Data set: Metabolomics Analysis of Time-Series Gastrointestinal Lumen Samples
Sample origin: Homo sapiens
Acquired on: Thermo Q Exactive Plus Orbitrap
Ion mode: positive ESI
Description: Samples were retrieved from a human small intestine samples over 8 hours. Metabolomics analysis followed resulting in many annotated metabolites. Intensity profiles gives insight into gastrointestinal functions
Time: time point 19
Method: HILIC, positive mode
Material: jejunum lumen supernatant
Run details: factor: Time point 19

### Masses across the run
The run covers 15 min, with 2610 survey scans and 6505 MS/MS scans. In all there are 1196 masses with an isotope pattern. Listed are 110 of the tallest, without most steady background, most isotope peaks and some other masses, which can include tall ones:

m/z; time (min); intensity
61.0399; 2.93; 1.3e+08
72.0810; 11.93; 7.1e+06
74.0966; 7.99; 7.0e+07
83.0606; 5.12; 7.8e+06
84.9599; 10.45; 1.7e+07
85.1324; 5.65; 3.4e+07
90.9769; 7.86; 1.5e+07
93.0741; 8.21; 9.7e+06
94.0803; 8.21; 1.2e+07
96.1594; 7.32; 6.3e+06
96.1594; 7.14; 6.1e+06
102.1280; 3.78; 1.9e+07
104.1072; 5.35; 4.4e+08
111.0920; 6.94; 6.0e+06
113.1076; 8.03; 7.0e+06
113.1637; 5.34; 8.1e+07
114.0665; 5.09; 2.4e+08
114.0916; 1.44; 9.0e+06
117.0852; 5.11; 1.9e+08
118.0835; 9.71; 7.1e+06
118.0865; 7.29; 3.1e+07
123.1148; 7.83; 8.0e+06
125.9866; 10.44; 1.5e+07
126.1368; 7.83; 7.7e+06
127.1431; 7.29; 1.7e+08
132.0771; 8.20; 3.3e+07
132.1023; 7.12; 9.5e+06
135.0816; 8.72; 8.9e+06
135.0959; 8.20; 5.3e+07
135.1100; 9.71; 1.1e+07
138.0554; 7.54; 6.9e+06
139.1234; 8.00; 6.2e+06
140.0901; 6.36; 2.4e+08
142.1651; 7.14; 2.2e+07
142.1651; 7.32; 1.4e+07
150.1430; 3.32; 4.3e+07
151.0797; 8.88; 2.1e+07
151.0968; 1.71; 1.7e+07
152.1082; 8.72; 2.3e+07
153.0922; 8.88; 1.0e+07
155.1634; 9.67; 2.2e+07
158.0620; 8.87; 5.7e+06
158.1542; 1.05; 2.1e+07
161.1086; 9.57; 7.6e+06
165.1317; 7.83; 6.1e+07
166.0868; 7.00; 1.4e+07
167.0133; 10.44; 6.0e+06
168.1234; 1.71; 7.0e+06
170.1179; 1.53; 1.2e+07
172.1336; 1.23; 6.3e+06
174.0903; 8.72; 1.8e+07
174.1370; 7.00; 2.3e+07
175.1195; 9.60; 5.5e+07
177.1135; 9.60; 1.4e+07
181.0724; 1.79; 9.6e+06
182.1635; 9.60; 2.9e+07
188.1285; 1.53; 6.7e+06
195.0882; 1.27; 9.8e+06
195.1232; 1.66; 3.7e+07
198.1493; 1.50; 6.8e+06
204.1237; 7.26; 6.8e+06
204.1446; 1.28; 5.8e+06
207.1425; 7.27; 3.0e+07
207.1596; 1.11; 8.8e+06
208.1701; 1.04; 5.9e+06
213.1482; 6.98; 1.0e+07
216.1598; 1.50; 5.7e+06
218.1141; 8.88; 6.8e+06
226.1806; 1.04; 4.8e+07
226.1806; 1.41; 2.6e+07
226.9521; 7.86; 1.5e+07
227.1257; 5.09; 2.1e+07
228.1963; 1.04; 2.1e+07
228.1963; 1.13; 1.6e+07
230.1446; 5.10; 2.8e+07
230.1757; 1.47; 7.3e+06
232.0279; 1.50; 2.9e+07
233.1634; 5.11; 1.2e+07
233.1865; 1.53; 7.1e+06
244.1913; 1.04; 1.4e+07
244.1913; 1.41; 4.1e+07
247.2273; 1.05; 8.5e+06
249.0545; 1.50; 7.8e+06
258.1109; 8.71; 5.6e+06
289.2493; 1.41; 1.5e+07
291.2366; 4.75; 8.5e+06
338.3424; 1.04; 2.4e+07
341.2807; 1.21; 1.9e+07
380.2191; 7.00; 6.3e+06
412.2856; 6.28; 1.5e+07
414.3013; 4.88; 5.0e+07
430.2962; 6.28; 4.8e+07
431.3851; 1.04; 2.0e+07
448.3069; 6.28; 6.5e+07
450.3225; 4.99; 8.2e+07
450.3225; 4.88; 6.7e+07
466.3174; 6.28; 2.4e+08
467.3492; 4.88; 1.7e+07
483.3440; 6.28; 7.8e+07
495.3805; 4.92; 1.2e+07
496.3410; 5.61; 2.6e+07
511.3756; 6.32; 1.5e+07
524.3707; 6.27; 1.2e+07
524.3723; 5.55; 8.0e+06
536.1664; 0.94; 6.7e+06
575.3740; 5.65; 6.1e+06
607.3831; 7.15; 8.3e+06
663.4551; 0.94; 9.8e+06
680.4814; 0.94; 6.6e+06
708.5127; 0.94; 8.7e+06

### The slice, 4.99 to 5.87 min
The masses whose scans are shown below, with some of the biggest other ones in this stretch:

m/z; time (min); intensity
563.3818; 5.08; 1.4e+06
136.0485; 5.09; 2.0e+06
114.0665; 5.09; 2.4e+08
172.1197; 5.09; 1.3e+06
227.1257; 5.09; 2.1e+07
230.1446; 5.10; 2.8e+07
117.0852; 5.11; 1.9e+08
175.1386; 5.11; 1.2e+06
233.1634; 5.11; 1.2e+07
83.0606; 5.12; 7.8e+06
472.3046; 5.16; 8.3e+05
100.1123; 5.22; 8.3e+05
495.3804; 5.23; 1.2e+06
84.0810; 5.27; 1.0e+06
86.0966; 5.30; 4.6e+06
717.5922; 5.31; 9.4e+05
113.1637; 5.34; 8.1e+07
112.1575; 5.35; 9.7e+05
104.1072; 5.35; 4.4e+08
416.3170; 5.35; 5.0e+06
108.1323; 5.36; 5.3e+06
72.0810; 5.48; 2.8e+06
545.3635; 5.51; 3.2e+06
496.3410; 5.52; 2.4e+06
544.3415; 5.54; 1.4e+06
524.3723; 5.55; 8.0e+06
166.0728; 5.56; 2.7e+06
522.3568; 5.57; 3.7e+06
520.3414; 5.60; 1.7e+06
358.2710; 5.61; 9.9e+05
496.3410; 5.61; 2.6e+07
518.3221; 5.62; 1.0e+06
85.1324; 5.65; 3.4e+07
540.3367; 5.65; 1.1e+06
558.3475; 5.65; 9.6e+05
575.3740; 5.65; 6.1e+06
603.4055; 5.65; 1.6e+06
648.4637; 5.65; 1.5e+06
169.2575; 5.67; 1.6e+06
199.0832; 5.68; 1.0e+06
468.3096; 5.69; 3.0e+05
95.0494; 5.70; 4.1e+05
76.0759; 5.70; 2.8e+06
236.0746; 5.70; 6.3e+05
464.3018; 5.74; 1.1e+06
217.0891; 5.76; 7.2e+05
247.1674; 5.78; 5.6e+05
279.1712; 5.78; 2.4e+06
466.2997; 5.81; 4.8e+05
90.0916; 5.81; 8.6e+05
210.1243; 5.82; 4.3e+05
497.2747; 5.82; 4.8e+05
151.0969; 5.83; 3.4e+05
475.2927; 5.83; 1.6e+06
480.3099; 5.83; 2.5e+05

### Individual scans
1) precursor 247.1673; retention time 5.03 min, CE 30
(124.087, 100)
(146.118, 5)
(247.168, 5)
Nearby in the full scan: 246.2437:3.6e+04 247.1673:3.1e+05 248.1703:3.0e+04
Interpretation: Ion formula probably C12H19N6+. Confidence 0.74.
Peak assignments: 124.087 C6H10N3+ | 247.168 C12H19N6+ precursor

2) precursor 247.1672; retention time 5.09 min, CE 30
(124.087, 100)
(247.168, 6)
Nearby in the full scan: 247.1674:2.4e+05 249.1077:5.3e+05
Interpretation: Ion formula C12H19N6+; adduct and structure open. Confidence 1.00.
Peak assignments: 124.087 C6H10N3+ | 247.168 C12H19N6+ precursor

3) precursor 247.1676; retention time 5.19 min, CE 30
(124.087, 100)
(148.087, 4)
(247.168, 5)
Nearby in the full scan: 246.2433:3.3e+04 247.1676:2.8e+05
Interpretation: Ion formula C12H19N6+; adduct and structure open. A better scan would help confirm this. Confidence 0.98.
Peak assignments: 124.087 C6H10N3+ | 148.087 C8H10N3+ (C4H9N3 lost) | 247.168 C12H19N6+ precursor

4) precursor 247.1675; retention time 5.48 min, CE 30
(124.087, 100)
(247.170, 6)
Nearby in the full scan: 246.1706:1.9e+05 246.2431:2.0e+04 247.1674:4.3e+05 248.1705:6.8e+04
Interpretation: Ion formula C12H19N6+; adduct and structure open. A better scan would help confirm this. Confidence 0.97.
Peak assignments: 124.087 C6H10N3+ | 247.170 C12H19N6+ precursor

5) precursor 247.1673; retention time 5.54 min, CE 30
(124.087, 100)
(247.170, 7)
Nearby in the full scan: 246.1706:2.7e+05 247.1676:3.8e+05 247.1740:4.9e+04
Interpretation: Ion formula probably C12H19N6+. Confidence 0.74.
Peak assignments: 124.087 C6H10N3+ | 247.170 C12H19N6+ precursor

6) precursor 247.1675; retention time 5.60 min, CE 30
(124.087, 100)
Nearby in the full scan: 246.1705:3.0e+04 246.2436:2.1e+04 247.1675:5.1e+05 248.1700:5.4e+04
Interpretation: Ion formula C12H19N6+; adduct and structure open. A better scan would help confirm this. Confidence 0.97.
Peak assignments: 124.087 C6H10N3+

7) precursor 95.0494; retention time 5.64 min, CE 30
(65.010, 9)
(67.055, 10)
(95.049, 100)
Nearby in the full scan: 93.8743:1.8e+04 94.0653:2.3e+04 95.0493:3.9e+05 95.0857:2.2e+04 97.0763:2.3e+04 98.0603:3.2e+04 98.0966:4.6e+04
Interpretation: [M+H]+ of C6H6O; best candidate, uncertain: Phenol, Oc1ccccc1. A better scan would help confirm this. Confidence 0.64.
Candidates for C6H6O [M+H]+, with the chance of each: Phenol, Oc1ccccc1, p=64% | bicyclo[2.2.0]hex-5-en-2-one, O=C1CC2C=CC12, p=3% | something else, p=33%
Peak assignments: 67.055 C5H7+ (CO lost) | 95.049 C6H7O+ precursor

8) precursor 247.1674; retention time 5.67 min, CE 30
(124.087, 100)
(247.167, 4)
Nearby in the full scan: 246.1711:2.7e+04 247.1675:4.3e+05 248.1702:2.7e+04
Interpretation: Ion formula probably C12H19N6+. Confidence 0.74.
Peak assignments: 124.087 C6H10N3+ | 247.167 C12H19N6+ precursor

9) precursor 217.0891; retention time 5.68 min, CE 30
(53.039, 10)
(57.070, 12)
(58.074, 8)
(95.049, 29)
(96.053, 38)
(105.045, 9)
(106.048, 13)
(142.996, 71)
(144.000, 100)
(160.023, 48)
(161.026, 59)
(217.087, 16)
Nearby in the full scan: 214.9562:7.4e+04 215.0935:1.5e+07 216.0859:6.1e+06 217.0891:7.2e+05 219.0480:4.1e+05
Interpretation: Probably not a sample metabolite as such: magnesium adduct ion, MgC4H16N3O4Na+. Confidence 0.55.

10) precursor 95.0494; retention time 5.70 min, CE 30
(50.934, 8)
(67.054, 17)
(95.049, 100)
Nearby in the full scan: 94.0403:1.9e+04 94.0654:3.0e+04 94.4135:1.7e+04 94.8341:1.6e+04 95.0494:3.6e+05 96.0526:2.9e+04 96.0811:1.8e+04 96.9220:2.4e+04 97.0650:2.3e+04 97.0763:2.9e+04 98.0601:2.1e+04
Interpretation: [M+H]+ of C6H6O; best candidate, uncertain: Phenol, Oc1ccccc1. A better scan would help confirm this. Confidence 0.64.
Candidates for C6H6O [M+H]+, with the chance of each: Phenol, Oc1ccccc1, p=64% | bicyclo[2.2.0]hex-5-en-2-one, O=C1CC2C=CC12, p=3% | something else, p=33%
Peak assignments: 67.054 C5H7+ (CO lost) | 95.049 C6H7O+ precursor

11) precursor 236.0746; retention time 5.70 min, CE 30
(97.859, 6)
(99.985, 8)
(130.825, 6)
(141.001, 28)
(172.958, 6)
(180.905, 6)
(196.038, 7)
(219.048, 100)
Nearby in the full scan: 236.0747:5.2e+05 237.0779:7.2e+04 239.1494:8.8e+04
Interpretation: Ion formula probably C12H14NO2S+. Confidence 0.90.
Peak assignments: 99.985 C3H2NOS+ | 141.001 C6H5O2S+ (C6H9N lost) | 219.048 C12H11O2S+ (NH3 lost)

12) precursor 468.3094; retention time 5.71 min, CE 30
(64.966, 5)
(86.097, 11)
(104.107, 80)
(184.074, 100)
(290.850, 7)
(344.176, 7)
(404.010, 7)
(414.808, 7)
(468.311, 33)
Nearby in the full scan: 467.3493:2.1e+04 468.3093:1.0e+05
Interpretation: lysophosphatidylcholine; LPC 14:0; C22H46NO7P; [M+H]+.
Peak assignments: 86.097 C5H12N+ | 104.107 C5H14NO+ | 184.074 C5H15NO4P+ | 468.311 C22H47NO7P+ precursor

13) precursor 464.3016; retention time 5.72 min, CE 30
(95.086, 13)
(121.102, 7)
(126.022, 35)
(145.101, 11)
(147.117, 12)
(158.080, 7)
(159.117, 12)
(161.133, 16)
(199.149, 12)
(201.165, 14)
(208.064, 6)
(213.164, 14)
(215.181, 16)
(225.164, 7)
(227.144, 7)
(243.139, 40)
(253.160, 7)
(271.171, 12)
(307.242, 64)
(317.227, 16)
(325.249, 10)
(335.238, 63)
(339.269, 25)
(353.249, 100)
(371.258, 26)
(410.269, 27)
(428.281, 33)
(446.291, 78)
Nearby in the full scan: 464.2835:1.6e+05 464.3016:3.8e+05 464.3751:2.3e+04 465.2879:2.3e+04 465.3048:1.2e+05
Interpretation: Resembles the [M+H]+ spectrum of a known compound (CC(CCC(=O)OCCN)C1CCC2C3C(O)CC4CC(O)CCC4(C)C3CC(=O)C12C, m/z 450.3214); the precursor differs by +O -H2. Formula C26H41NO6, [M+H]+. The scaffold is a hypothesis.
Peak assignments: 95.086 C7H11+ | 121.102 C9H13+ | 147.117 C11H15+ | 159.117 C12H15+ | 161.133 C12H17+ | 199.149 C15H19+ | 213.164 C16H21+ | 225.164 C17H21+ | 227.144 C16H19O+ | 243.139 C16H19O2+ | 253.160 C18H21O+ | 307.242 C23H31+ | 317.227 C24H29+ | 335.238 C24H31O+ | 353.249 C24H33O2+ | 410.269 C26H36NO3+ (3 H2O lost) | 428.281 C26H38NO4+ (2 H2O lost) | 446.291 C26H40NO5+ (H2O lost)

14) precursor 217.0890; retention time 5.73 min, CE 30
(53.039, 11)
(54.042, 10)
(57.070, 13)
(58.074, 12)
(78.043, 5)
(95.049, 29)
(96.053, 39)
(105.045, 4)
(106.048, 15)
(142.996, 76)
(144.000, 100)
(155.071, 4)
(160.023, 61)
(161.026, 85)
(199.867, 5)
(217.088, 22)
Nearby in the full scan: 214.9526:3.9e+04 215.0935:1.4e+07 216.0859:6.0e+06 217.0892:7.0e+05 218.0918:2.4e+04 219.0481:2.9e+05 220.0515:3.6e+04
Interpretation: Probably not a sample metabolite as such: magnesium adduct ion, MgC4H16N3O4Na+. Confidence 0.55.

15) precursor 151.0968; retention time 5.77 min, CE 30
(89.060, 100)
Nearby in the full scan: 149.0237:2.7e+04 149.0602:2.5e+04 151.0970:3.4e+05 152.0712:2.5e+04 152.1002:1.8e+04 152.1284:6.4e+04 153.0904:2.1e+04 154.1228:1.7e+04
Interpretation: Likely formula C6H14O4 ([M+H]+, ion C6H15O4+). A better scan would help confirm this. Confidence 0.79.
Candidates for C6H14O4 [M+H]+, with the chance of each: Triethylene glycol, OCCOCCOCCO, p=37% | something else, p=63%
Peak assignments: 89.060 C4H9O2+ (C2H6O2 lost)

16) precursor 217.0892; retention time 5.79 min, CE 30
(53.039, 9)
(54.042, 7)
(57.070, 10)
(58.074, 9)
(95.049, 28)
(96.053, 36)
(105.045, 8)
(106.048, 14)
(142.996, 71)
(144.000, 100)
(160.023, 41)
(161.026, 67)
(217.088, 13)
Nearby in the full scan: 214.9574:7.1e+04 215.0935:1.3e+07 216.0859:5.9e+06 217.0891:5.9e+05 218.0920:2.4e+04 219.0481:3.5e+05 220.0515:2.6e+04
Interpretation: Probably not a sample metabolite as such: magnesium adduct ion, MgC4H16N3O4Na+. Confidence 0.55.

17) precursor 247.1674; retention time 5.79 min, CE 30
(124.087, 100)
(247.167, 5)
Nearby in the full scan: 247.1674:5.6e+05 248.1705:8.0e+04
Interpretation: Ion formula probably C12H19N6+. Confidence 0.74.
Peak assignments: 124.087 C6H10N3+ | 247.167 C12H19N6+ precursor

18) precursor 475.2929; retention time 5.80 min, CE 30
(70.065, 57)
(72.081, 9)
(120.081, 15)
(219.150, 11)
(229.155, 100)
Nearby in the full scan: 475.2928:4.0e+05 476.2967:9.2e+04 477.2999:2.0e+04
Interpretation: Ion formula C25H39N4O5+; adduct and structure open. Confidence 1.00.
Peak assignments: 70.065 C4H8N+ | 72.081 C4H10N+ | 120.081 C8H10N+ | 219.150 C13H19N2O+ | 229.155 C11H21N2O3+

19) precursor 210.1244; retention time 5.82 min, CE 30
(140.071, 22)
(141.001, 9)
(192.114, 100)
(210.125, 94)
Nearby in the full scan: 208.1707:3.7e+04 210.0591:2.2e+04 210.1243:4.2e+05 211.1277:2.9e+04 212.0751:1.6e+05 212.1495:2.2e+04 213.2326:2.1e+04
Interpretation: Ion formula C10H16N3O2+; adduct and structure open. Confidence 0.94.
Peak assignments: 140.071 C7H10NO2+ (C3H6N2 lost) | 192.114 C10H14N3O+ (H2O lost) | 210.125 C10H16N3O2+ precursor

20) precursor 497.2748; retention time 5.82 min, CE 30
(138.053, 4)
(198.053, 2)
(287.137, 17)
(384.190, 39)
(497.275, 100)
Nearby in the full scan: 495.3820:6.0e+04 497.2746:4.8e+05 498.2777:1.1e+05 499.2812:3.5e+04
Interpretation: Likely formula C25H38N4O5 ([M+Na]+, ion C25H38N4NaO5+). Confidence 0.98. Class: Polypeptides.
Candidates for C25H38N4O5 [M+Na]+, with the chance of each: CC(C)CC(NC(=O)C1CCCN1C(=O)C(Cc1ccccc1)NC(=O)C(N)C(C)C)C(=O)O (in silico), p=9% | CCC(C)C(NC(=O)C1CCCN1C(=O)C(Cc1ccccc1)NC(=O)C(N)C(C)C)C(=O)O (in silico), p=6% | something else, p=85%
Peak assignments: 138.053 C5H9NNaO2+ | 198.053 C10H9NNaO2+ | 287.137 C14H20N2NaO3+ | 384.190 C19H27N3NaO4+ | 497.275 C25H38N4NaO5+ precursor

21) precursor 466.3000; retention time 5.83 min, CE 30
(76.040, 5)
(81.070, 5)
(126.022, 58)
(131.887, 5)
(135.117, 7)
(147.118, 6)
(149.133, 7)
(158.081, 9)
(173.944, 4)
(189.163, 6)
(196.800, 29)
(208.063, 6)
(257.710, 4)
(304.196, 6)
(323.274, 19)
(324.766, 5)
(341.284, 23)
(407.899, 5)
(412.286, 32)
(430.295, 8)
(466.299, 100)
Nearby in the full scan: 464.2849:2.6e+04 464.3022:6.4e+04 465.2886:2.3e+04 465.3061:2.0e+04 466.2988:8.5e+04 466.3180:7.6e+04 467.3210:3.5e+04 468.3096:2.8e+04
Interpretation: Likely Taurolithocholic acid, CC(CCC(=O)NCCS(=O)(=O)O)C1CCC2C3CCC4CC(O)CCC4(C)C3CCC12C (C26H45NO5S, [M+H-H2O]+). Confidence 0.84. Class: Steroids and steroid derivatives.
Candidates for C26H45NO5S [M+H-H2O]+, with the chance of each: Taurolithocholic acid, CC(CCC(=O)NCCS(=O)(=O)O)C1CCC2C3CCC4CC(O)CCC4(C)C3CCC12C, p=84% | something else, p=16%
Peak assignments: 76.040 C2H6NO2+ | 81.070 C6H9+ | 126.022 C2H8NO3S+ | 135.117 C10H15+ | 147.118 C11H15+ | 149.133 C11H17+ | 158.081 C7H12NO3+ | 189.163 C14H21+ | 323.274 C24H35+ | 341.284 C24H37O+ | 412.286 C26H38NO3+ | 430.295 C26H40NO4+ | 466.299 C26H44NO4S+ precursor

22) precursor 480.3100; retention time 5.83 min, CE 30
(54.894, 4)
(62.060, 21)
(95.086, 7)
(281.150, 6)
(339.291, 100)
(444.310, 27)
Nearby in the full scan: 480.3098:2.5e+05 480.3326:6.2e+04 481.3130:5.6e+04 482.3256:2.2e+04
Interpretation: [M+H]+ of LPE 18:1, C23H46NO7P (rule-based lipid annotation). The chain is known only by its carbons and double bonds.
Peak assignments: 62.060 C2H8NO+ | 95.086 C7H11+ | 339.291 C21H39O3+

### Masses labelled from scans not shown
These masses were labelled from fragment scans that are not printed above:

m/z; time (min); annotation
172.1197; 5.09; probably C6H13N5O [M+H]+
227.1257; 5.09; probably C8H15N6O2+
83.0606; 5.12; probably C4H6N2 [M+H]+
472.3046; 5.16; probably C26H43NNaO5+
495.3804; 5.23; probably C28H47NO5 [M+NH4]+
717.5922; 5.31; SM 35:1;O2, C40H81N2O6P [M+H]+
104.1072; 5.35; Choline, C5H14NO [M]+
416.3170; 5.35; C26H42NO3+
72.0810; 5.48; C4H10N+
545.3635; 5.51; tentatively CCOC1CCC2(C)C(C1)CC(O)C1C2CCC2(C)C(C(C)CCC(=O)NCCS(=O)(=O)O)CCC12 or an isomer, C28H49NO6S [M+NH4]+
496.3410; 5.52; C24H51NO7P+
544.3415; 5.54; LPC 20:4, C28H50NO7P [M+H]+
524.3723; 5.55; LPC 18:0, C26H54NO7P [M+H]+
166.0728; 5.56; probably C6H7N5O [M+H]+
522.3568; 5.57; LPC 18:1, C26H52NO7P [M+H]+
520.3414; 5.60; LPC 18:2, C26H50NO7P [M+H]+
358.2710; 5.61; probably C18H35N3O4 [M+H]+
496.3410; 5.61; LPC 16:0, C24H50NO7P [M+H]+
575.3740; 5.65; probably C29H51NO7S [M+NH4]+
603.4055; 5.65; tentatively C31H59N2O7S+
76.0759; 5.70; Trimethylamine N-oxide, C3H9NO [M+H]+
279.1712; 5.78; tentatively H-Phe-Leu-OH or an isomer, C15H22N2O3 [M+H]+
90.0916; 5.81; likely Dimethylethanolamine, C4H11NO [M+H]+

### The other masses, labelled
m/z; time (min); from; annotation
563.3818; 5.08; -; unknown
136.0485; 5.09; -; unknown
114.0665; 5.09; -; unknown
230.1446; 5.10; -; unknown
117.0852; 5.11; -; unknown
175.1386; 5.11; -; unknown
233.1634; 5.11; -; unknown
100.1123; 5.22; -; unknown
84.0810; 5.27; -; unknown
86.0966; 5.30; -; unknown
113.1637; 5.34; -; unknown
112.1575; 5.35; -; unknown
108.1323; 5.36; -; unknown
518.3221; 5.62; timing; probably [M+Na]+ of the molecule that gives 496.3410 (LPC 16:0)
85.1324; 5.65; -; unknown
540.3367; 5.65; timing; probably [M+H-H2O]+ of the molecule that gives 575.3740 (C29H51NO7S)
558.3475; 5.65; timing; probably [M+H]+ of the molecule that gives 575.3740 (C29H51NO7S)
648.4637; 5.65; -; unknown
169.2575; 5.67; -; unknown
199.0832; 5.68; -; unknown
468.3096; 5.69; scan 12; LPC 14:0, C22H46NO7P [M+H]+
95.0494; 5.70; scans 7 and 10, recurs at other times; tentatively Phenol, C6H6O [M+H]+ (perhaps background, or a peak's tail)
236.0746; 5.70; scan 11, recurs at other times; tentatively C12H14NO2S+ (perhaps background, or a peak's tail)
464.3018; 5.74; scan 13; probably C26H41NO6 [M+H]+
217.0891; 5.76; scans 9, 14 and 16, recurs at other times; probably a magnesium adduct ion (perhaps background, or a peak's tail)
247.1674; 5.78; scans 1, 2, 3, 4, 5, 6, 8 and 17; tentatively C12H19N6+
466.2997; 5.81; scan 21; likely Taurolithocholic acid, C26H45NO5S [M+H-H2O]+
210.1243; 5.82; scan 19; C10H16N3O2+
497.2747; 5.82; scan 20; probably C25H38N4O5 [M+Na]+
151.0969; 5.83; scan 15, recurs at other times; probably C6H14O4 [M+H]+ (perhaps background, or a peak's tail)
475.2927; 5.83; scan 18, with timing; probably [M+H]+ of the molecule that gives 497.2747 (C25H38N4O5)
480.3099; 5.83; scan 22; LPE 18:1, C23H46NO7P [M+H]+

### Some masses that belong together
- At 5.61 min, 2 masses probably come from one molecule, LPC 16:0 (C24H50NO7P): 496.3410 [M+H]+ and 518.3221 [M+Na]+.
- At 5.65 min, 3 masses probably come from one molecule, C29H51NO7S: 575.3740 [M+NH4]+, 558.3475 [M+H]+ and 540.3367 [M+H-H2O]+.
- At 5.82 min, 2 masses probably come from one molecule, C25H38N4O5: 497.2747 [M+Na]+ and 475.2927 [M+H]+.